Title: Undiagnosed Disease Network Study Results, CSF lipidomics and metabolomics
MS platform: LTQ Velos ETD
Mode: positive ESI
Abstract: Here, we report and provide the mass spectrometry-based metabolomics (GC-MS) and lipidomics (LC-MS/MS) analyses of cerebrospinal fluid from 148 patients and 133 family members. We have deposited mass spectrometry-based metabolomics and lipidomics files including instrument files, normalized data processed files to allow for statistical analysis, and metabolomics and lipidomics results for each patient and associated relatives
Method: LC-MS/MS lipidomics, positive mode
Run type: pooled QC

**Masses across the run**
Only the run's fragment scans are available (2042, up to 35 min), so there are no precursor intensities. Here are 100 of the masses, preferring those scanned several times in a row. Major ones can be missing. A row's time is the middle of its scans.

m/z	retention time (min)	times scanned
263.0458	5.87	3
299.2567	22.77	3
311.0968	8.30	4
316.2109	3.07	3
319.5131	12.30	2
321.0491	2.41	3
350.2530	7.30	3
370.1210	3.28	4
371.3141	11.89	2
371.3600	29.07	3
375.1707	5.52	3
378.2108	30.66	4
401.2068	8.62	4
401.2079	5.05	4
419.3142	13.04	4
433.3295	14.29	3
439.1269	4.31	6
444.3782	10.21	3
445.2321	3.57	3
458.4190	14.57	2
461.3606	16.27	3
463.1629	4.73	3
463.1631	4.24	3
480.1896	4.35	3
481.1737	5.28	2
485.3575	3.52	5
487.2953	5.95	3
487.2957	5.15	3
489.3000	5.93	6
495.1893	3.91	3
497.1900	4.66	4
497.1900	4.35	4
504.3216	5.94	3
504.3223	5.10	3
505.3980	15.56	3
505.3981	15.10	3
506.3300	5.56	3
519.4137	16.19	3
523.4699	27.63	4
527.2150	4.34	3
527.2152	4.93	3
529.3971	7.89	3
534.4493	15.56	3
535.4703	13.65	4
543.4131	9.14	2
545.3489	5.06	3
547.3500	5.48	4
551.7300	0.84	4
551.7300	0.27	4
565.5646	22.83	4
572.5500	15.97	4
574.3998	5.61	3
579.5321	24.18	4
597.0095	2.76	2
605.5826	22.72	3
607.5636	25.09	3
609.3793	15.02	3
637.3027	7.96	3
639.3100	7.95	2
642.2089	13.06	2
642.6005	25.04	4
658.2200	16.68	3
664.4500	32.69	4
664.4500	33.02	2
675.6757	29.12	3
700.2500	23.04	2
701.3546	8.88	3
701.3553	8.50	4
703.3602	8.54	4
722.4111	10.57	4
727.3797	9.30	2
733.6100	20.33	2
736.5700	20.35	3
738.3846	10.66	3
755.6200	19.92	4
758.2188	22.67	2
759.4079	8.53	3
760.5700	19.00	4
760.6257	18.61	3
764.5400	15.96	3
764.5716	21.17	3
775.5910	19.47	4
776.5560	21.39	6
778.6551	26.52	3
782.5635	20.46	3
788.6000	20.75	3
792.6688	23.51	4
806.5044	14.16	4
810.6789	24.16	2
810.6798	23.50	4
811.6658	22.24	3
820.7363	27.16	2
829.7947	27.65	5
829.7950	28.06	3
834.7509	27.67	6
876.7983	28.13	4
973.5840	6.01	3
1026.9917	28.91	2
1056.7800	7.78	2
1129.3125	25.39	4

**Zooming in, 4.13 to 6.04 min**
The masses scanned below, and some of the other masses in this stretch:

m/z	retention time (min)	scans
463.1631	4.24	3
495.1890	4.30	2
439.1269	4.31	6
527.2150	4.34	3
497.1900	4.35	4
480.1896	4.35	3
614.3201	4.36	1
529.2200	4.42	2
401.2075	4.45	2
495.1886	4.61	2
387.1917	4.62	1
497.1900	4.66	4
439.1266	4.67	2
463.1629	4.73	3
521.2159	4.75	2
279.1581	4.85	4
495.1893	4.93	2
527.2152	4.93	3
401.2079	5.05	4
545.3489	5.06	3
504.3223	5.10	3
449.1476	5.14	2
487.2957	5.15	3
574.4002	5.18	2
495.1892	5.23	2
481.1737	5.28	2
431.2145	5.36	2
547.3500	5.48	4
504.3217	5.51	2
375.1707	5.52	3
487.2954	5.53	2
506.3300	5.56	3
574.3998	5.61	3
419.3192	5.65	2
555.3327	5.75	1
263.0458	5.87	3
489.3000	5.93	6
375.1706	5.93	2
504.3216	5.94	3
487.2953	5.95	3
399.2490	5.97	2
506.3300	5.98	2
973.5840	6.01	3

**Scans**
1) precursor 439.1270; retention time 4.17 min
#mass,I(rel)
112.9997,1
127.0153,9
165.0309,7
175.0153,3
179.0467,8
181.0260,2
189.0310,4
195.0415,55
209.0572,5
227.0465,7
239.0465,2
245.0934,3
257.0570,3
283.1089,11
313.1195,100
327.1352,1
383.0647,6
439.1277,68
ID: Candidate ion formulas, none certain: C17H29O9P2+, score 0.49; C22H25NaO6P+, score 0.22. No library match.

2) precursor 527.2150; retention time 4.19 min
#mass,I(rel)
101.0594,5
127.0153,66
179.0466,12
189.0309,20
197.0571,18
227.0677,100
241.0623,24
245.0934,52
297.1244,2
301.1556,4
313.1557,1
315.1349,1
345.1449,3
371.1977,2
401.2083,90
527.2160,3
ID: C22H41O10P2+; most likely C22H40O10P2 as [M+H]+. No structure assigned. (p = 0.81).
Annotated peaks:
  m/z 101.0594 C5H9O2+
  m/z 127.0153 C2H8O4P+
  m/z 179.0466 C6H12O4P+
  m/z 189.0309 C7H10O4P+
  m/z 197.0571 C6H14O5P+
  m/z 227.0677 C7H16O6P+
  m/z 241.0623 C11H14O4P+
  m/z 245.0934 C11H18O4P+
  m/z 401.2083 C20H34O6P+
  m/z 527.2160 precursor
Ranked candidates for C22H40O10P2 [M+H]+:
  0.14 COP(=O)(OC)OCC(CO)(CO)COP(=O)(OC)Oc1ccc(C(C)(C)C)cc1C(C)(C)C (in silico)
  0.86 not listed

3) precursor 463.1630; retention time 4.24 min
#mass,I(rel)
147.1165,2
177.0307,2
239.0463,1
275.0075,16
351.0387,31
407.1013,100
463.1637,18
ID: Precursor loses C4H8 to 407.1013. Candidate ion formulas, none certain: C20H33O8P2+, score 0.43. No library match.

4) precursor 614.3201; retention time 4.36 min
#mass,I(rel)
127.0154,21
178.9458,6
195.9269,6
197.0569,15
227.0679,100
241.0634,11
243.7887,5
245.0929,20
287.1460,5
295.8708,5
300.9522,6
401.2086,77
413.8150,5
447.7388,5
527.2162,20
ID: Candidate ion formulas, none certain: C32H50NNaO7P+, score 0.32. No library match.

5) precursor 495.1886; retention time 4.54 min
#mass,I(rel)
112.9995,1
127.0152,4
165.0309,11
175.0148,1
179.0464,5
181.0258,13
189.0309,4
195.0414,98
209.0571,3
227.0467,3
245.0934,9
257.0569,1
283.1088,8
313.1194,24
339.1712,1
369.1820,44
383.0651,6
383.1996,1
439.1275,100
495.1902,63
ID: Precursor loses C4H8 to 439.1275. Candidate ion formulas, none certain: C21H37O9P2+, score 0.86. If right, neutral C21H36O9P2, [M+H]+. If C21H37O9P2+: assigned product ions: 439.1275 C17H29O9P2+, 383.0651 C13H21O9P2+, 369.1820 C19H30O5P+, 313.1194 C15H22O5P+, 283.1088 C14H20O4P+, 245.0934 C11H18O4P+, 195.0414 C6H12O5P+, 189.0309 C7H10O4P+, 181.0258 C5H10O5P+, 179.0464 C6H12O4P+, 165.0309 C5H10O4P+, 127.0152 C2H8O4P+. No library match.

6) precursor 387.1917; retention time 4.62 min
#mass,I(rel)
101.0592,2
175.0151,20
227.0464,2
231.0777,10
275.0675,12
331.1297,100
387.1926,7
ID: Precursor loses C4H8 to 331.1297. Candidate ion formulas, none certain: C19H32O6P+, score 0.58; C24H28NaO3+, score 0.09. If C19H32O6P+: peaks explained: 331.1297 C15H24O6P+, 275.0675 C11H16O6P+, 231.0777 C10H16O4P+, 175.0151 C6H8O4P+. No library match.

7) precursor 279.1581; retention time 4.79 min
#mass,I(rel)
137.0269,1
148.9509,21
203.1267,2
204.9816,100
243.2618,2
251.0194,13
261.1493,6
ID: The ion is C16H23O4+. This scan alone may not settle the call. Much of the strong signal is not assigned to this ion.

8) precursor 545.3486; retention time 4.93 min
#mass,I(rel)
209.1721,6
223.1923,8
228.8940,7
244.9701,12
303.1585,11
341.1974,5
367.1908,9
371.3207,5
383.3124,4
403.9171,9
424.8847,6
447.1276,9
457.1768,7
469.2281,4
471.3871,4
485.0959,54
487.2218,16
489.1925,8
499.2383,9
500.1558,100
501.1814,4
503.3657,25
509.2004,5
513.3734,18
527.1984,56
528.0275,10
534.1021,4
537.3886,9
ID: Best ion formula, uncertain: C31H50N2O4P+. Another ion of the same compound would help confirm this. Much of the strong signal is not assigned to this ion.

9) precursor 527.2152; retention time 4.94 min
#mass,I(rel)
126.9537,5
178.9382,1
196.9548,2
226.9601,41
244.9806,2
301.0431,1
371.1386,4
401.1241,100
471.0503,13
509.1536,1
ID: Best ion formula, uncertain: C22H41O10P2+. This scan alone may not settle the call. Much of the strong signal is not assigned to this ion.

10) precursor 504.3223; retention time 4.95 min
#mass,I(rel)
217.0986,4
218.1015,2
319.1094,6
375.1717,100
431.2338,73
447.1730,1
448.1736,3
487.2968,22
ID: Best ion formula, uncertain: C29H47NO4P+. (p = 0.59).
Annotated peaks:
  m/z 319.1094 C17H20O4P+
  m/z 375.1717 C21H28O4P+
  m/z 431.2338 C25H36O4P+
  m/z 487.2968 C29H44O4P+
Ranked candidates for C29H43O4P [M+NH4]+:
  0.47 CC(C)(C)c1cc2c(c(C(C)(C)C)c1)OP(=O)(O)Oc1c(cc(C(C)(C)C)cc1C(C)(C)C)C2
  0.53 not listed

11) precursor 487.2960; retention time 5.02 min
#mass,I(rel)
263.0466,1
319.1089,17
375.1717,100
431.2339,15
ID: [M+H]+ of C29H43O4P; best candidate, uncertain: CC(C)(C)c1cc2c(c(C(C)(C)C)c1)OP(=O)(O)Oc1c(cc(C(C)(C)C)cc1C(C)(C)C)C2. (p = 0.54).
Annotated peaks:
  m/z 319.1089 C17H20O4P+
  m/z 375.1717 C21H28O4P+
  m/z 431.2339 C25H36O4P+
Ranked candidates for C29H43O4P [M+H]+:
  0.54 CC(C)(C)c1cc2c(c(C(C)(C)C)c1)OP(=O)(O)Oc1c(cc(C(C)(C)C)cc1C(C)(C)C)C2
  0.04 CC(C)(C)c1ccc2c(C(C)(C)C)c1Cc1c(C(C)(C)C)ccc(c1C(C)(C)C)OP(=O)(O)O2
  0.04 COP1(=O)Oc2c(cc(C(C)(C)C)cc2C(C)(C)C)-c2cc(C(C)(C)C)cc(C(C)(C)C)c2O1
  0.04 CC(C)(C)c1cc2c(c(C(C)(C)C)c1)Cc1c(cc(C(C)(C)C)cc1C(C)(C)C)OP(=O)(O)O2
  0.34 not listed

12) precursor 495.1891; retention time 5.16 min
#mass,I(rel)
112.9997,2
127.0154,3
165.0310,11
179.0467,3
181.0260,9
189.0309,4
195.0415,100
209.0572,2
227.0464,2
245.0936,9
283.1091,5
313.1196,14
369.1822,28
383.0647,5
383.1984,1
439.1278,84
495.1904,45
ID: Precursor loses C4H8 to 439.1278. Candidate ion formulas, none certain: C21H37O9P2+, score 0.86. If right, neutral C21H36O9P2, [M+H]+. If C21H37O9P2+: assigned ions: 439.1278 C17H29O9P2+, 383.0647 C13H21O9P2+, 369.1822 C19H30O5P+, 313.1196 C15H22O5P+, 283.1091 C14H20O4P+, 245.0936 C11H18O4P+, 195.0415 C6H12O5P+, 189.0309 C7H10O4P+, 181.0260 C5H10O5P+, 165.0310 C5H10O4P+. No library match.

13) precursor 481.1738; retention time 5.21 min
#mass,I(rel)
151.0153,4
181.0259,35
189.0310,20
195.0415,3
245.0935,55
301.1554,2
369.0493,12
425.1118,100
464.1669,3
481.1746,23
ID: Precursor loses C4H8 to 425.1118. Candidate ion formulas, none certain: C20H35O9P2+, score 0.34; C25H31NaO6P+, score 0.15. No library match.

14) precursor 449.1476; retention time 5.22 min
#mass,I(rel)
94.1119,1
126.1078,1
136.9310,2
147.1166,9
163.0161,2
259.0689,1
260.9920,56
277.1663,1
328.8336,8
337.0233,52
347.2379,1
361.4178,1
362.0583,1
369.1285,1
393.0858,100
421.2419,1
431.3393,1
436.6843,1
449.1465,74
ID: Precursor loses C4H8 to 393.0858. By mass alone: 147.1166 C11H15+. No confident formula. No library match.

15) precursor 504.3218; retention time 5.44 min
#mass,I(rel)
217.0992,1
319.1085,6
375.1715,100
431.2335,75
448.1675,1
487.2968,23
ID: Best ion formula, uncertain: C29H47NO4P+. (p = 0.59).
Annotated peaks:
  m/z 319.1085 C17H20O4P+
  m/z 375.1715 C21H28O4P+
  m/z 431.2335 C25H36O4P+
  m/z 487.2968 C29H44O4P+
Ranked candidates for C29H43O4P [M+NH4]+:
  0.47 CC(C)(C)c1cc2c(c(C(C)(C)C)c1)OP(=O)(O)Oc1c(cc(C(C)(C)C)cc1C(C)(C)C)C2
  0.53 not listed

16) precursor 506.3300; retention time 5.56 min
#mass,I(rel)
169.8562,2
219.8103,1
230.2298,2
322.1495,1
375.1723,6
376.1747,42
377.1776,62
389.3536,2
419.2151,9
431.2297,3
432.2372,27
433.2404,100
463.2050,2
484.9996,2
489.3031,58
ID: Precursor loses NH3 to 489.3031. No confident formula. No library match.

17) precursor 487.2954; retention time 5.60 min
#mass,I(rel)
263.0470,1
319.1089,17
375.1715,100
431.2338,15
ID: [M+H]+ of C29H43O4P; best candidate, uncertain: CC(C)(C)c1cc2c(c(C(C)(C)C)c1)OP(=O)(O)Oc1c(cc(C(C)(C)C)cc1C(C)(C)C)C2. (p = 0.54). Class: Organic phosphoric acids and derivatives.
Annotated peaks:
  m/z 319.1089 C17H20O4P+
  m/z 375.1715 C21H28O4P+
  m/z 431.2338 C25H36O4P+
Ranked candidates for C29H43O4P [M+H]+:
  0.54 CC(C)(C)c1cc2c(c(C(C)(C)C)c1)OP(=O)(O)Oc1c(cc(C(C)(C)C)cc1C(C)(C)C)C2
  0.04 CC(C)(C)c1ccc2c(C(C)(C)C)c1Cc1c(C(C)(C)C)ccc(c1C(C)(C)C)OP(=O)(O)O2
  0.04 COP1(=O)Oc2c(cc(C(C)(C)C)cc2C(C)(C)C)-c2cc(C(C)(C)C)cc(C(C)(C)C)c2O1
  0.04 CC(C)(C)c1cc2c(c(C(C)(C)C)c1)Cc1c(cc(C(C)(C)C)cc1C(C)(C)C)OP(=O)(O)O2
  0.34 not listed

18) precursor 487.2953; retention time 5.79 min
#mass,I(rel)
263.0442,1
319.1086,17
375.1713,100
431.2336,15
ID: [M+H]+ of C29H43O4P; best candidate, uncertain: CC(C)(C)c1cc2c(c(C(C)(C)C)c1)OP(=O)(O)Oc1c(cc(C(C)(C)C)cc1C(C)(C)C)C2. (p = 0.54).
Annotated peaks:
  m/z 319.1086 C17H20O4P+
  m/z 375.1713 C21H28O4P+
  m/z 431.2336 C25H36O4P+
Ranked candidates for C29H43O4P [M+H]+:
  0.54 CC(C)(C)c1cc2c(c(C(C)(C)C)c1)OP(=O)(O)Oc1c(cc(C(C)(C)C)cc1C(C)(C)C)C2
  0.04 CC(C)(C)c1ccc2c(C(C)(C)C)c1Cc1c(C(C)(C)C)ccc(c1C(C)(C)C)OP(=O)(O)O2
  0.04 COP1(=O)Oc2c(cc(C(C)(C)C)cc2C(C)(C)C)-c2cc(C(C)(C)C)cc(C(C)(C)C)c2O1
  0.04 CC(C)(C)c1cc2c(c(C(C)(C)C)c1)Cc1c(cc(C(C)(C)C)cc1C(C)(C)C)OP(=O)(O)O2
  0.34 not listed

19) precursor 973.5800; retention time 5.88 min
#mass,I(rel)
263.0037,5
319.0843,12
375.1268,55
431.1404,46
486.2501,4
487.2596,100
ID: Comes out with scan 18, and together they fit one molecule, C29H43O4P, as [M+H]+ there and [2M+H]+ here. That would make the ion C58H87O8P2+.
Annotated peaks:
  m/z 319.0843 C13H21O5P2+
  m/z 375.1268 C20H25O3P2+
  m/z 487.2596 C28H40O5P+

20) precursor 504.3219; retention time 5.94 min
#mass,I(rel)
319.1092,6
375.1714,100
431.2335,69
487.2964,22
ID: Elutes with scan 18, and together they fit one molecule, C29H43O4P, as [M+H]+ there and [M+NH4]+ here. So this ion is probably C29H47NO4P+.
Annotated peaks:
  m/z 319.1092 C17H20O4P+
  m/z 375.1714 C21H28O4P+
  m/z 431.2335 C25H36O4P+
  m/z 487.2964 C29H44O4P+
Ranked candidates for C29H43O4P [M+NH4]+:
  0.47 CC(C)(C)c1cc2c(c(C(C)(C)C)c1)OP(=O)(O)Oc1c(cc(C(C)(C)C)cc1C(C)(C)C)C2
  0.53 not listed

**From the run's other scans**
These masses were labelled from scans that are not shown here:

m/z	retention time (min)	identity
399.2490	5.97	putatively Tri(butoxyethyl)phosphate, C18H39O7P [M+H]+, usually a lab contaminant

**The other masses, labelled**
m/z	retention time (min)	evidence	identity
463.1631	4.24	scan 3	unknown
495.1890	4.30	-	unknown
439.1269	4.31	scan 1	unknown
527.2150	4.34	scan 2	probably C22H40O10P2 [M+H]+
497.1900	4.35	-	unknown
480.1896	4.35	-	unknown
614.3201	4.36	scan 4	unknown
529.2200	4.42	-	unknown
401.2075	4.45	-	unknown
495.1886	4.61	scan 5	unknown
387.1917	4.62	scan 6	unknown
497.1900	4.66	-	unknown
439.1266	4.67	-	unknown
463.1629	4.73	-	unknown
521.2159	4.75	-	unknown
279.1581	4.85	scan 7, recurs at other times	probably C16H23O4+ (the spectrum may be mixed) (perhaps background, or a peak's tail)
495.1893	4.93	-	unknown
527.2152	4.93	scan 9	tentatively C22H41O10P2+ (the spectrum may be mixed)
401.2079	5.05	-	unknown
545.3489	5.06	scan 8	tentatively C31H50N2O4P+ (the spectrum may be mixed)
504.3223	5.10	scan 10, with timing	probably [M+NH4]+ of the molecule that gives 487.2957 (C29H43O4P), usually a lab contaminant
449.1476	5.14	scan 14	unknown
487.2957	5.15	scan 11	tentatively CC(C)(C)c1cc2c(c(C(C)(C)C)c1)OP(=O)(O)Oc1c(cc(C(C)(C)C)cc1C(C)(C)C)C2, C29H43O4P [M+H]+, usually a lab contaminant
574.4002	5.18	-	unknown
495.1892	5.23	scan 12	unknown
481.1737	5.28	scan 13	unknown
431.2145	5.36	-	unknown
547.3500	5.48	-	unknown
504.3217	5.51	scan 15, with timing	probably [M+NH4]+ of the molecule that gives 487.2954 (C29H43O4P), usually a lab contaminant
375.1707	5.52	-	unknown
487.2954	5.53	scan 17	tentatively CC(C)(C)c1cc2c(c(C(C)(C)C)c1)OP(=O)(O)Oc1c(cc(C(C)(C)C)cc1C(C)(C)C)C2, C29H43O4P [M+H]+, usually a lab contaminant
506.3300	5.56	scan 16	unknown
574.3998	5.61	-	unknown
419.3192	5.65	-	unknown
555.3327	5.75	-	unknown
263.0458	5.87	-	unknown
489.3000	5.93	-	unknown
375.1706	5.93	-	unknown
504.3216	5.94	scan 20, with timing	probably [M+NH4]+ of the molecule that gives 487.2953 (C29H43O4P), usually a lab contaminant
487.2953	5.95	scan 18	tentatively CC(C)(C)c1cc2c(c(C(C)(C)C)c1)OP(=O)(O)Oc1c(cc(C(C)(C)C)cc1C(C)(C)C)C2, C29H43O4P [M+H]+, usually a lab contaminant
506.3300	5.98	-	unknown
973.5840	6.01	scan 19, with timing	probably [2M+H]+ of the molecule that gives 487.2953 (C29H43O4P), usually a lab contaminant

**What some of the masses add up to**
- At 5.15 min, 2 masses probably come from one molecule, tentatively CC(C)(C)c1cc2c(c(C(C)(C)C)c1)OP(=O)(O)Oc1c(cc(C(C)(C)C)cc1C(C)(C)C)C2 (C29H43O4P), usually a lab contaminant: 487.2957 [M+H]+ and 504.3223 [M+NH4]+.
- At 5.53 min, 2 masses probably come from one molecule, tentatively CC(C)(C)c1cc2c(c(C(C)(C)C)c1)OP(=O)(O)Oc1c(cc(C(C)(C)C)cc1C(C)(C)C)C2 (C29H43O4P), usually a lab contaminant: 487.2954 [M+H]+ and 504.3217 [M+NH4]+.
- At 5.95 min, 3 masses probably come from one molecule, tentatively CC(C)(C)c1cc2c(c(C(C)(C)C)c1)OP(=O)(O)Oc1c(cc(C(C)(C)C)cc1C(C)(C)C)C2 (C29H43O4P), usually a lab contaminant: 487.2953 [M+H]+, 504.3216 [M+NH4]+ and 973.5840 [2M+H]+.